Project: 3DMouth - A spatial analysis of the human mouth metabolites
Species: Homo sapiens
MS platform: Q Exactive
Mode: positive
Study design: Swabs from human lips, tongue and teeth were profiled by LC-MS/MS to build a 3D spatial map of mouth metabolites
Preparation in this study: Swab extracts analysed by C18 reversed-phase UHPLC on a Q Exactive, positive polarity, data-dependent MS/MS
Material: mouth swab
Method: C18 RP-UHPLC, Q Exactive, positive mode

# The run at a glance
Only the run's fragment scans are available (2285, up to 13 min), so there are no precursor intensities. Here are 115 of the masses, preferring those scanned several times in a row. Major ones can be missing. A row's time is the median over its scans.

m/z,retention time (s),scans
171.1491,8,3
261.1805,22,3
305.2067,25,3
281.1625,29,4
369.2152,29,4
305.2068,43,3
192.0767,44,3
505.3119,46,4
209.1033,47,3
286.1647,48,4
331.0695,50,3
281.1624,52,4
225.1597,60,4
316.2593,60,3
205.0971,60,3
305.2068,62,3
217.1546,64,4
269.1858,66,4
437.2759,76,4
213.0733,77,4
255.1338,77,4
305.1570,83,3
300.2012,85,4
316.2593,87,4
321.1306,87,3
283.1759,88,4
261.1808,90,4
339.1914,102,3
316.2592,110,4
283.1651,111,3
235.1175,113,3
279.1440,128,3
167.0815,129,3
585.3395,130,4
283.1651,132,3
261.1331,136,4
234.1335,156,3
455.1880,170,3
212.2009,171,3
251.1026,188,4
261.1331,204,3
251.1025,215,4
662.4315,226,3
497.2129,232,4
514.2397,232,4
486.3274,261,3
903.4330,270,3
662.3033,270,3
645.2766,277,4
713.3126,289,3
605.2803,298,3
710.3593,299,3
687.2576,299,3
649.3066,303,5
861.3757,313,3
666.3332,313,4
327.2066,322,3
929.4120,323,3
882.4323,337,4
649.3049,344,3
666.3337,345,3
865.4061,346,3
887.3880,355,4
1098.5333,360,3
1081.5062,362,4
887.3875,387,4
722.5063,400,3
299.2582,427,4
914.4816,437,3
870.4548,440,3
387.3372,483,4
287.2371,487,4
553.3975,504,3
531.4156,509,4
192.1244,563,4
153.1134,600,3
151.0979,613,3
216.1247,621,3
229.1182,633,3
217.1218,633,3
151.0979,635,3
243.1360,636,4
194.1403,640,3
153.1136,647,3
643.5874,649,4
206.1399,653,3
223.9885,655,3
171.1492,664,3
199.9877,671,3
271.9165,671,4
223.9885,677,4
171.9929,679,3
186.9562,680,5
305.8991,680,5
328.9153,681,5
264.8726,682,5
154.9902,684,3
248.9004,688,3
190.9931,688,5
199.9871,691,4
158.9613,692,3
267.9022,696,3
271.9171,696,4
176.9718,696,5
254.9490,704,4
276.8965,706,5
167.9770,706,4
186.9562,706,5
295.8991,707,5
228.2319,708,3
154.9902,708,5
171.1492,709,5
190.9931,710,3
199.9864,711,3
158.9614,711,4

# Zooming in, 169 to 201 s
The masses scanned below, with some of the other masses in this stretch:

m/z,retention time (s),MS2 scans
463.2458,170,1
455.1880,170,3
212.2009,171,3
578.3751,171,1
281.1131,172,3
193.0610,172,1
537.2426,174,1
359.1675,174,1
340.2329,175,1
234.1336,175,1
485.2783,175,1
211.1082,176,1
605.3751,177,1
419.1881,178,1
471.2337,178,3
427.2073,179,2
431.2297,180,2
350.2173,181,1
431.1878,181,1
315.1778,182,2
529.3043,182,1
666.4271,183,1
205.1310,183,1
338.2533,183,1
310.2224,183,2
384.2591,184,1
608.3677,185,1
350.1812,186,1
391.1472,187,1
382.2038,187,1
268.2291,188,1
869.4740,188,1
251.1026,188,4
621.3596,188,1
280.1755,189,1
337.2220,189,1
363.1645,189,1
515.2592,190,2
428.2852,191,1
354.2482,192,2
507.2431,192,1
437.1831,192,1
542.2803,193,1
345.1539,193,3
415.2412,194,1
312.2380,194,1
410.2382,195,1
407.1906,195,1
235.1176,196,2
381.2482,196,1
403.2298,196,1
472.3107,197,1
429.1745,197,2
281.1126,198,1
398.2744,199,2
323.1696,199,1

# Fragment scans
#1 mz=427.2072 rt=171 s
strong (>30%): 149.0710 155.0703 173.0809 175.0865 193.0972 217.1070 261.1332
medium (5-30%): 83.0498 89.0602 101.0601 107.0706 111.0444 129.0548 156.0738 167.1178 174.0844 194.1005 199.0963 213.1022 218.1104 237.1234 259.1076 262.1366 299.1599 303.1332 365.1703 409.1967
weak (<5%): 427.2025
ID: Likely formula C20H30N2O8 ([M+H]+, ion C20H31N2O8+).

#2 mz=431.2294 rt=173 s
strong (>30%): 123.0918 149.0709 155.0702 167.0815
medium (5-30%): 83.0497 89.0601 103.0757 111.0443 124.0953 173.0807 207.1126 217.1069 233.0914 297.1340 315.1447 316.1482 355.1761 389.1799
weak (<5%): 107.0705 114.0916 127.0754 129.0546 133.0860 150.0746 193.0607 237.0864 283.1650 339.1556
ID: Tentative formulas, best first: C22H31N4O5+ 0.30. Small ions: 123.0918 C7H11N2+, 103.0757 C5H11O2+, 89.0601 C4H9O2+, 83.0497 C5H7O+.

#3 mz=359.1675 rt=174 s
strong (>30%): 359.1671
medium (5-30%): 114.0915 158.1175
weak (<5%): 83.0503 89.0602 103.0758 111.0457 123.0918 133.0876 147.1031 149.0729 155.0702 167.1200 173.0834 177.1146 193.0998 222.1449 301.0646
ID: Small ions: 123.0918 C7H11N2+, 103.0758 C5H11O2+, 89.0602 C4H9O2+. Possible markers: 89.0602 (polyethylene glycol unit).

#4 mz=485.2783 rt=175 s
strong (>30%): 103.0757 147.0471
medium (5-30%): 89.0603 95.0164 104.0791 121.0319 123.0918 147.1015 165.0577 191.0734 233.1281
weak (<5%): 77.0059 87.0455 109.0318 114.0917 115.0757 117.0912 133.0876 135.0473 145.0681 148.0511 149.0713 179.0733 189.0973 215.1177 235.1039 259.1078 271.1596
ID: Small ions: 123.0918 C7H11N2+, 103.0757 C5H11O2+, 89.0603 C4H9O2+.

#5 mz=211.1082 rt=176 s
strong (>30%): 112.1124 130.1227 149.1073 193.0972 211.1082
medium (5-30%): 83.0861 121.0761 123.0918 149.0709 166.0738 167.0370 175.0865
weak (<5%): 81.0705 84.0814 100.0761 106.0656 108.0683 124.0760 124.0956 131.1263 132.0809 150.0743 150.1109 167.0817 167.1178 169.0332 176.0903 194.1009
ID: Fragments: 193.0972 C10H13N2O2+, 149.1073 C9H13N2+, 112.1124 C7H14N+. Likely formula C10H14N2O3 ([M+H]+, ion C10H15N2O3+).

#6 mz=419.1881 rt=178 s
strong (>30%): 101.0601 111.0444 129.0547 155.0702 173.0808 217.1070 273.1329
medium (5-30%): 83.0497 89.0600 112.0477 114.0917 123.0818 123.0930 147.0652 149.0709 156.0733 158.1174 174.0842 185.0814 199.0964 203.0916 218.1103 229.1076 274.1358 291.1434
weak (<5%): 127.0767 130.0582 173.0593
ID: Likely formula C19H30O10 ([M+H]+, ion C19H31O10+).

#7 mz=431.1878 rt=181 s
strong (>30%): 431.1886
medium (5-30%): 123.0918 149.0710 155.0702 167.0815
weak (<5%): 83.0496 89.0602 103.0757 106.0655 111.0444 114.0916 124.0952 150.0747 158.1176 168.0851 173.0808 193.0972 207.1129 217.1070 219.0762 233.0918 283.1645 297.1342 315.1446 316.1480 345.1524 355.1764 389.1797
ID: Small ions: 123.0918 C7H11N2+, 111.0444 C6H7O2+, 103.0757 C5H11O2+, 89.0602 C4H9O2+, 83.0496 C5H7O+.

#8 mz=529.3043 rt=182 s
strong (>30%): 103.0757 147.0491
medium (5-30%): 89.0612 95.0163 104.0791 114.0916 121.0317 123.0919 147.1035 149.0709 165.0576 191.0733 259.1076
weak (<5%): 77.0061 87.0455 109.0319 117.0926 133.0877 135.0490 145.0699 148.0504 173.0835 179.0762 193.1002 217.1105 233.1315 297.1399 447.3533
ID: Small ions: 123.0919 C7H11N2+, 103.0757 C5H11O2+.

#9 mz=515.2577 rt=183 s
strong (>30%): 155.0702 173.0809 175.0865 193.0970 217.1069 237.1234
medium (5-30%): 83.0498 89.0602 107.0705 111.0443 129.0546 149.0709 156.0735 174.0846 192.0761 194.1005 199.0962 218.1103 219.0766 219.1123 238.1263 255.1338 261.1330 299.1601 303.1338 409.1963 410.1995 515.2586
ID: Tentative formulas, best first: C28H39N2O5S+ 0.21. Small ions: 107.0705 C4H11O3+, 89.0602 C4H9O2+, 83.0498 C5H7O+.

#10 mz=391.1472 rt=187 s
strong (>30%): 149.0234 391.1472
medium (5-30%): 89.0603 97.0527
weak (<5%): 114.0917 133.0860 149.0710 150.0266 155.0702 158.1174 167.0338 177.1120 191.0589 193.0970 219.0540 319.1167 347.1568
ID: Small ions: 114.0917 C6H12NO+, 89.0603 C4H9O2+. Possible markers: 89.0603 (polyethylene glycol unit).

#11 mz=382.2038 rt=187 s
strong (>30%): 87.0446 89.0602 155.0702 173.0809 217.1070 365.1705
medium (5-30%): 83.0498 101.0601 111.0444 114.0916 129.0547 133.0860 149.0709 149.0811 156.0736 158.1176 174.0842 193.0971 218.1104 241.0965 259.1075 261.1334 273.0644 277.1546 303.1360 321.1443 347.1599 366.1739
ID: Small ions: 111.0444 C6H7O2+, 101.0601 C5H9O2+, 89.0602 C4H9O2+, 87.0446 C4H7O2+, 83.0498 C5H7O+. Possible markers: 89.0602 (polyethylene glycol unit).

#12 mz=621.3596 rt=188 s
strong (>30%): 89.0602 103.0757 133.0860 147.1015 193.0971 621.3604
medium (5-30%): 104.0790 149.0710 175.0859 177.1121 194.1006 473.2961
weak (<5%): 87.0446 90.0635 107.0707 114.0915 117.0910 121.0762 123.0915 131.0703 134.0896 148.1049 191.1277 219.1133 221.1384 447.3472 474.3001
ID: Tentative formulas, best first: C29H53N2O12+ 0.12. Small ions: 103.0757 C5H11O2+, 89.0602 C4H9O2+. Possible markers: 89.0602 (polyethylene glycol unit).

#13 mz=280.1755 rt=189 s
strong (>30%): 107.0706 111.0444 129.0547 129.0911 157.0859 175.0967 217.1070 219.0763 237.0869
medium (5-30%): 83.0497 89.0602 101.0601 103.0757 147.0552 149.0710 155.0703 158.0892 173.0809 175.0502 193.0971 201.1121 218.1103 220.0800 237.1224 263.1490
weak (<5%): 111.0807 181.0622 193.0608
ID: Assigned ions: 217.1070 C10H17O5+, 129.0911 C7H13O2+, 129.0547 C6H9O3+, 111.0444 C6H7O2+. Likely formula C12H22O6 ([M+NH4]+, ion C12H26NO6+).
Chance of each structure for C12H22O6 [M+NH4]+: CCOC(=O)CCCCC(=O)OCCOCCO (in silico), p=0.18 | not listed, p=0.82

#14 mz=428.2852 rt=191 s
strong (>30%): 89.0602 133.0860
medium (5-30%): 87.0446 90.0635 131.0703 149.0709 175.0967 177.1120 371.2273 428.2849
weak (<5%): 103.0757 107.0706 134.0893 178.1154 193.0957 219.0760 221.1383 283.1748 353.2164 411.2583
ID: Fragment formulas: 177.1120 C8H17O4+, 133.0860 C6H13O3+, 89.0602 C4H9O2+, 87.0446 C4H7O2+. Likely formula C19H38O9 ([M+NH4]+, ion C19H42NO9+).

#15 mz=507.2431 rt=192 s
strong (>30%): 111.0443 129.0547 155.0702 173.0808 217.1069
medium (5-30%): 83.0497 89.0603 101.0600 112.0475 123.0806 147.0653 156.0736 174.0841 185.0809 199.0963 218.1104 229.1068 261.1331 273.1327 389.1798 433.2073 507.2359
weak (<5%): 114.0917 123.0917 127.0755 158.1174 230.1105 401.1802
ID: Assigned product ions: 229.1068 C11H17O5+, 217.1069 C10H17O5+, 173.0808 C8H13O4+, 129.0547 C6H9O3+, 111.0443 C6H7O2+, 83.0497 C5H7O+. Precursor ion composition C23H39O12+; no structure assigned.

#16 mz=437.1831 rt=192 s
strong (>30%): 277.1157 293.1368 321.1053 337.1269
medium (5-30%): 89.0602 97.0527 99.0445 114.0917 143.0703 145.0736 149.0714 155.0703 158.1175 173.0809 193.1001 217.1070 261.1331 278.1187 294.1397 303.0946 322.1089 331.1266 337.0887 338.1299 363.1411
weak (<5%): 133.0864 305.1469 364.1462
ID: Small ions: 114.0917 C6H12NO+, 99.0445 C5H7O2+, 89.0602 C4H9O2+.

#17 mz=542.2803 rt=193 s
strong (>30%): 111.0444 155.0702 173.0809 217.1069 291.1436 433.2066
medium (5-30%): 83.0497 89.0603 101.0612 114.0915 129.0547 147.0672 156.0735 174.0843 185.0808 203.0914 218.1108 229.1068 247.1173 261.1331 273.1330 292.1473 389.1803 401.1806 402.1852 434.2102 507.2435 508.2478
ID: Likely formula C23H40O13 ([M+NH4]+, ion C23H44NO13+). Likely class: Glycerolipids.

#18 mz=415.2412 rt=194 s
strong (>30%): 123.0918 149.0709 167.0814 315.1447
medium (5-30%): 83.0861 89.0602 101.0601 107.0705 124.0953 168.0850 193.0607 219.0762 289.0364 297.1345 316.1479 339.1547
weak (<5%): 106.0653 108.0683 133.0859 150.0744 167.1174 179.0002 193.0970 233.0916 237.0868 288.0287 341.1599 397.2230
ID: Tentative formulas, best first: C19H32N6NaO3+ 0.25. Small ions: 123.0918 C7H11N2+, 107.0705 C4H11O3+, 101.0601 C5H9O2+, 89.0602 C4H9O2+, 83.0861 C6H11+.

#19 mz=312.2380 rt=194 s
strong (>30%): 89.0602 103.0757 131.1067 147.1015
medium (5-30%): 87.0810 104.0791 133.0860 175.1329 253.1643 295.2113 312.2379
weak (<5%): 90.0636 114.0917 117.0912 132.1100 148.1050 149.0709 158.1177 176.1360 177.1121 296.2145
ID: Likely formula C14H30O6 ([M+NH4]+, ion C14H34NO6+). Likely class: Organooxygen compounds.
Chance of each structure for C14H30O6 [M+NH4]+: CCCOCCOCCOCCOCCOCCOC, p=0.26 | COCCOCCOCCOCCOCCOC(C)C, p=0.06 | not listed, p=0.68

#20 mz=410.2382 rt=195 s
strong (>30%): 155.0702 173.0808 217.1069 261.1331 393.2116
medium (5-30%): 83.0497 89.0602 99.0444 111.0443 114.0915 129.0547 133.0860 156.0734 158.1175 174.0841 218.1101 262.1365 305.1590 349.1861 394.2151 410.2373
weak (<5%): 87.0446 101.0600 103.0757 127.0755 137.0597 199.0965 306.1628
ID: Best ion formula, uncertain: C18H36NO9+.

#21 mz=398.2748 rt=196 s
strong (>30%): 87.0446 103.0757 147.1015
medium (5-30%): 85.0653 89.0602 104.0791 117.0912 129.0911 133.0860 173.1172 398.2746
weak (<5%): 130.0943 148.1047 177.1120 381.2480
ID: [M+NH4]+ of C18H36O8; best candidate, uncertain: C=CCOCCOCCOCCOCCOCCOCCOCCOC. Likely class: Organooxygen compounds.
Chance of each structure for C18H36O8 [M+NH4]+: C=CCOCCOCCOCCOCCOCCOCCOCCOC, p=0.69 | not listed, p=0.31

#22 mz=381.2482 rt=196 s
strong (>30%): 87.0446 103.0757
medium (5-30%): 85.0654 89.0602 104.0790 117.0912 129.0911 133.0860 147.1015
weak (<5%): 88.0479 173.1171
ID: Appears at about the same time as scan 21, and together they fit one molecule, C18H36O8, as [M+NH4]+ there and [M+H]+ here. So this ion is probably C18H37O8+.
Chance of each structure for C18H36O8 [M+H]+: C=CCOCCOCCOCCOCCOCCOCCOCCOC, p=0.43 | C=C(C)OCCOCCOCCOCCOCCOCCOCCOC (in silico), p=0.03 | not listed, p=0.54

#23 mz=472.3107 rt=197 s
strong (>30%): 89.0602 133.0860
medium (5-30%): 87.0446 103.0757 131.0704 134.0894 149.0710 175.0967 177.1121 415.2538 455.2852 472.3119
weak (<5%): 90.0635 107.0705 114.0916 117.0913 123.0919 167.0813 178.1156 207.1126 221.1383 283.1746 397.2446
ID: Assigned ions: 177.1121 C8H17O4+, 175.0967 C8H15O4+, 133.0860 C6H13O3+, 131.0704 C6H11O3+, 89.0602 C4H9O2+, 87.0446 C4H7O2+. Likely formula C21H42O10 ([M+NH4]+, ion C21H46NO10+). Likely class: Organooxygen compounds.
Chance of each structure for C21H42O10 [M+NH4]+: C=C(C)OCCOCCOCCOCCOCCOCCOCCOCCOCCO (in silico), p=0.08 | CC1(C)OCCOCCOCCOCCOCCOCCOCCOCCOCCO1 (in silico), p=0.04 | not listed, p=0.88

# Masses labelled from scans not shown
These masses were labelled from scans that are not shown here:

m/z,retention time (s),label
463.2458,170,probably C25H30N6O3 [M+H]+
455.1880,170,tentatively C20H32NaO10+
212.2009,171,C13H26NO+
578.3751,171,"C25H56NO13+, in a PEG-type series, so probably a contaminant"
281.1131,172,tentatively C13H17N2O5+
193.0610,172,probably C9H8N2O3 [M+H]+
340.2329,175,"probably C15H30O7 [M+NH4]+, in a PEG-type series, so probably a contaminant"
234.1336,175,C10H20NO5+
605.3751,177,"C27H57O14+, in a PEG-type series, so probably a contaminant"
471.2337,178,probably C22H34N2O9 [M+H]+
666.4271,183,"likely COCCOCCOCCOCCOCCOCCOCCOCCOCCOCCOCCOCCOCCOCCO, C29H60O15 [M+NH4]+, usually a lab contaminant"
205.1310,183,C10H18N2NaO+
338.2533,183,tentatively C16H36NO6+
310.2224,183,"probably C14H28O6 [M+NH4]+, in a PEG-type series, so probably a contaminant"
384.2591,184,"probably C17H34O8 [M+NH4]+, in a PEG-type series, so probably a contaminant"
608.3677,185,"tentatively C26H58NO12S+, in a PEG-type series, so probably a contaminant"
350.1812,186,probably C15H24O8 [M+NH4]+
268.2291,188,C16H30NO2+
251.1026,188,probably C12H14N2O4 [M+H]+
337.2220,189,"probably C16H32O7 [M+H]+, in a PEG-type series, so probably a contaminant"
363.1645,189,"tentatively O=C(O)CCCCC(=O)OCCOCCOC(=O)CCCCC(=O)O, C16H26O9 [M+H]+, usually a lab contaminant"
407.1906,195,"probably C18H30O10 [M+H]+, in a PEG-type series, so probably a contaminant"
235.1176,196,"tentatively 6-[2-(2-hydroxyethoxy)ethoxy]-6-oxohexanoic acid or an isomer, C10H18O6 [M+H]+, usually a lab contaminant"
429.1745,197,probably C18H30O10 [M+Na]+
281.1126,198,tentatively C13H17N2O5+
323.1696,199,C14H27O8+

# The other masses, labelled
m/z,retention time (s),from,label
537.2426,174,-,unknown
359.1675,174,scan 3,unknown
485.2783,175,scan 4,unknown
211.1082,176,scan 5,probably C10H14N2O3 [M+H]+
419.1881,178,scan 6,probably C19H30O10 [M+H]+
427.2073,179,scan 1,probably C20H30N2O8 [M+H]+
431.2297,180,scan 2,unknown
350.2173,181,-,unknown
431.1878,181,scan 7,unknown
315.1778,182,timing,"probably [M+Na]+ of the molecule that gives 310.2224 (C14H28O6), in a PEG-type series, so probably a contaminant"
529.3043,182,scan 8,unknown
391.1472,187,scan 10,unknown
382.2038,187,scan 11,unknown
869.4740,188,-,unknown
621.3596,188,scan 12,unknown
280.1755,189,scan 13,probably C12H22O6 [M+NH4]+
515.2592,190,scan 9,unknown
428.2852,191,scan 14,"probably C19H38O9 [M+NH4]+, in a PEG-type series, so probably a contaminant"
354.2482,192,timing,"probably [M+NH4]+ of the molecule that gives 337.2220 (C16H32O7), in a PEG-type series, so probably a contaminant"
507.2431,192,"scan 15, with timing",probably [M+H-H2O]+ of the molecule that gives 542.2803 (C23H40O13)
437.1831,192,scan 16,unknown
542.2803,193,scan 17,probably C23H40O13 [M+NH4]+
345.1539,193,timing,"probably [M+H-H2O]+ of the molecule that gives 363.1645 (tentatively O=C(O)CCCCC(=O)OCCOCCOC(=O)CCCCC(=O)O), usually a lab contaminant"
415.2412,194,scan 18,unknown
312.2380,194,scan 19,"probably C14H30O6 [M+NH4]+, in a PEG-type series, so probably a contaminant"
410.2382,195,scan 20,tentatively C18H36NO9+
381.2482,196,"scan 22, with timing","probably [M+H]+ of the molecule that gives 398.2744 (tentatively C=CCOCCOCCOCCOCCOCCOCCOCCOC), usually a lab contaminant"
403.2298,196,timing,"probably [M+Na]+ of the molecule that gives 398.2744 (tentatively C=CCOCCOCCOCCOCCOCCOCCOCCOC), usually a lab contaminant"
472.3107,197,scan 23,"probably C21H42O10 [M+NH4]+, in a PEG-type series, so probably a contaminant"
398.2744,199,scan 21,"tentatively C=CCOCCOCCOCCOCCOCCOCCOCCOC, C18H36O8 [M+NH4]+, usually a lab contaminant"

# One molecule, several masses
- At 183 s, 2 masses probably come from one molecule, C14H28O6, in a PEG-type series, so probably a contaminant: 310.2224 [M+NH4]+ and 315.1778 [M+Na]+.
- At 189 s, 2 masses probably come from one molecule, C16H32O7, in a PEG-type series, so probably a contaminant: 337.2220 [M+H]+ and 354.2482 [M+NH4]+.
- At 189 s, 2 masses probably come from one molecule, tentatively O=C(O)CCCCC(=O)OCCOCCOC(=O)CCCCC(=O)O (C16H26O9), usually a lab contaminant: 363.1645 [M+H]+ and 345.1539 [M+H-H2O]+.
- At 193 s, 2 masses probably come from one molecule, C23H40O13: 542.2803 [M+NH4]+ and 507.2431 [M+H-H2O]+.
- At 199 s, 3 masses probably come from one molecule, tentatively C=CCOCCOCCOCCOCCOCCOCCOCCOC (C18H36O8), usually a lab contaminant: 398.2744 [M+NH4]+, 381.2482 [M+H]+ and 403.2298 [M+Na]+.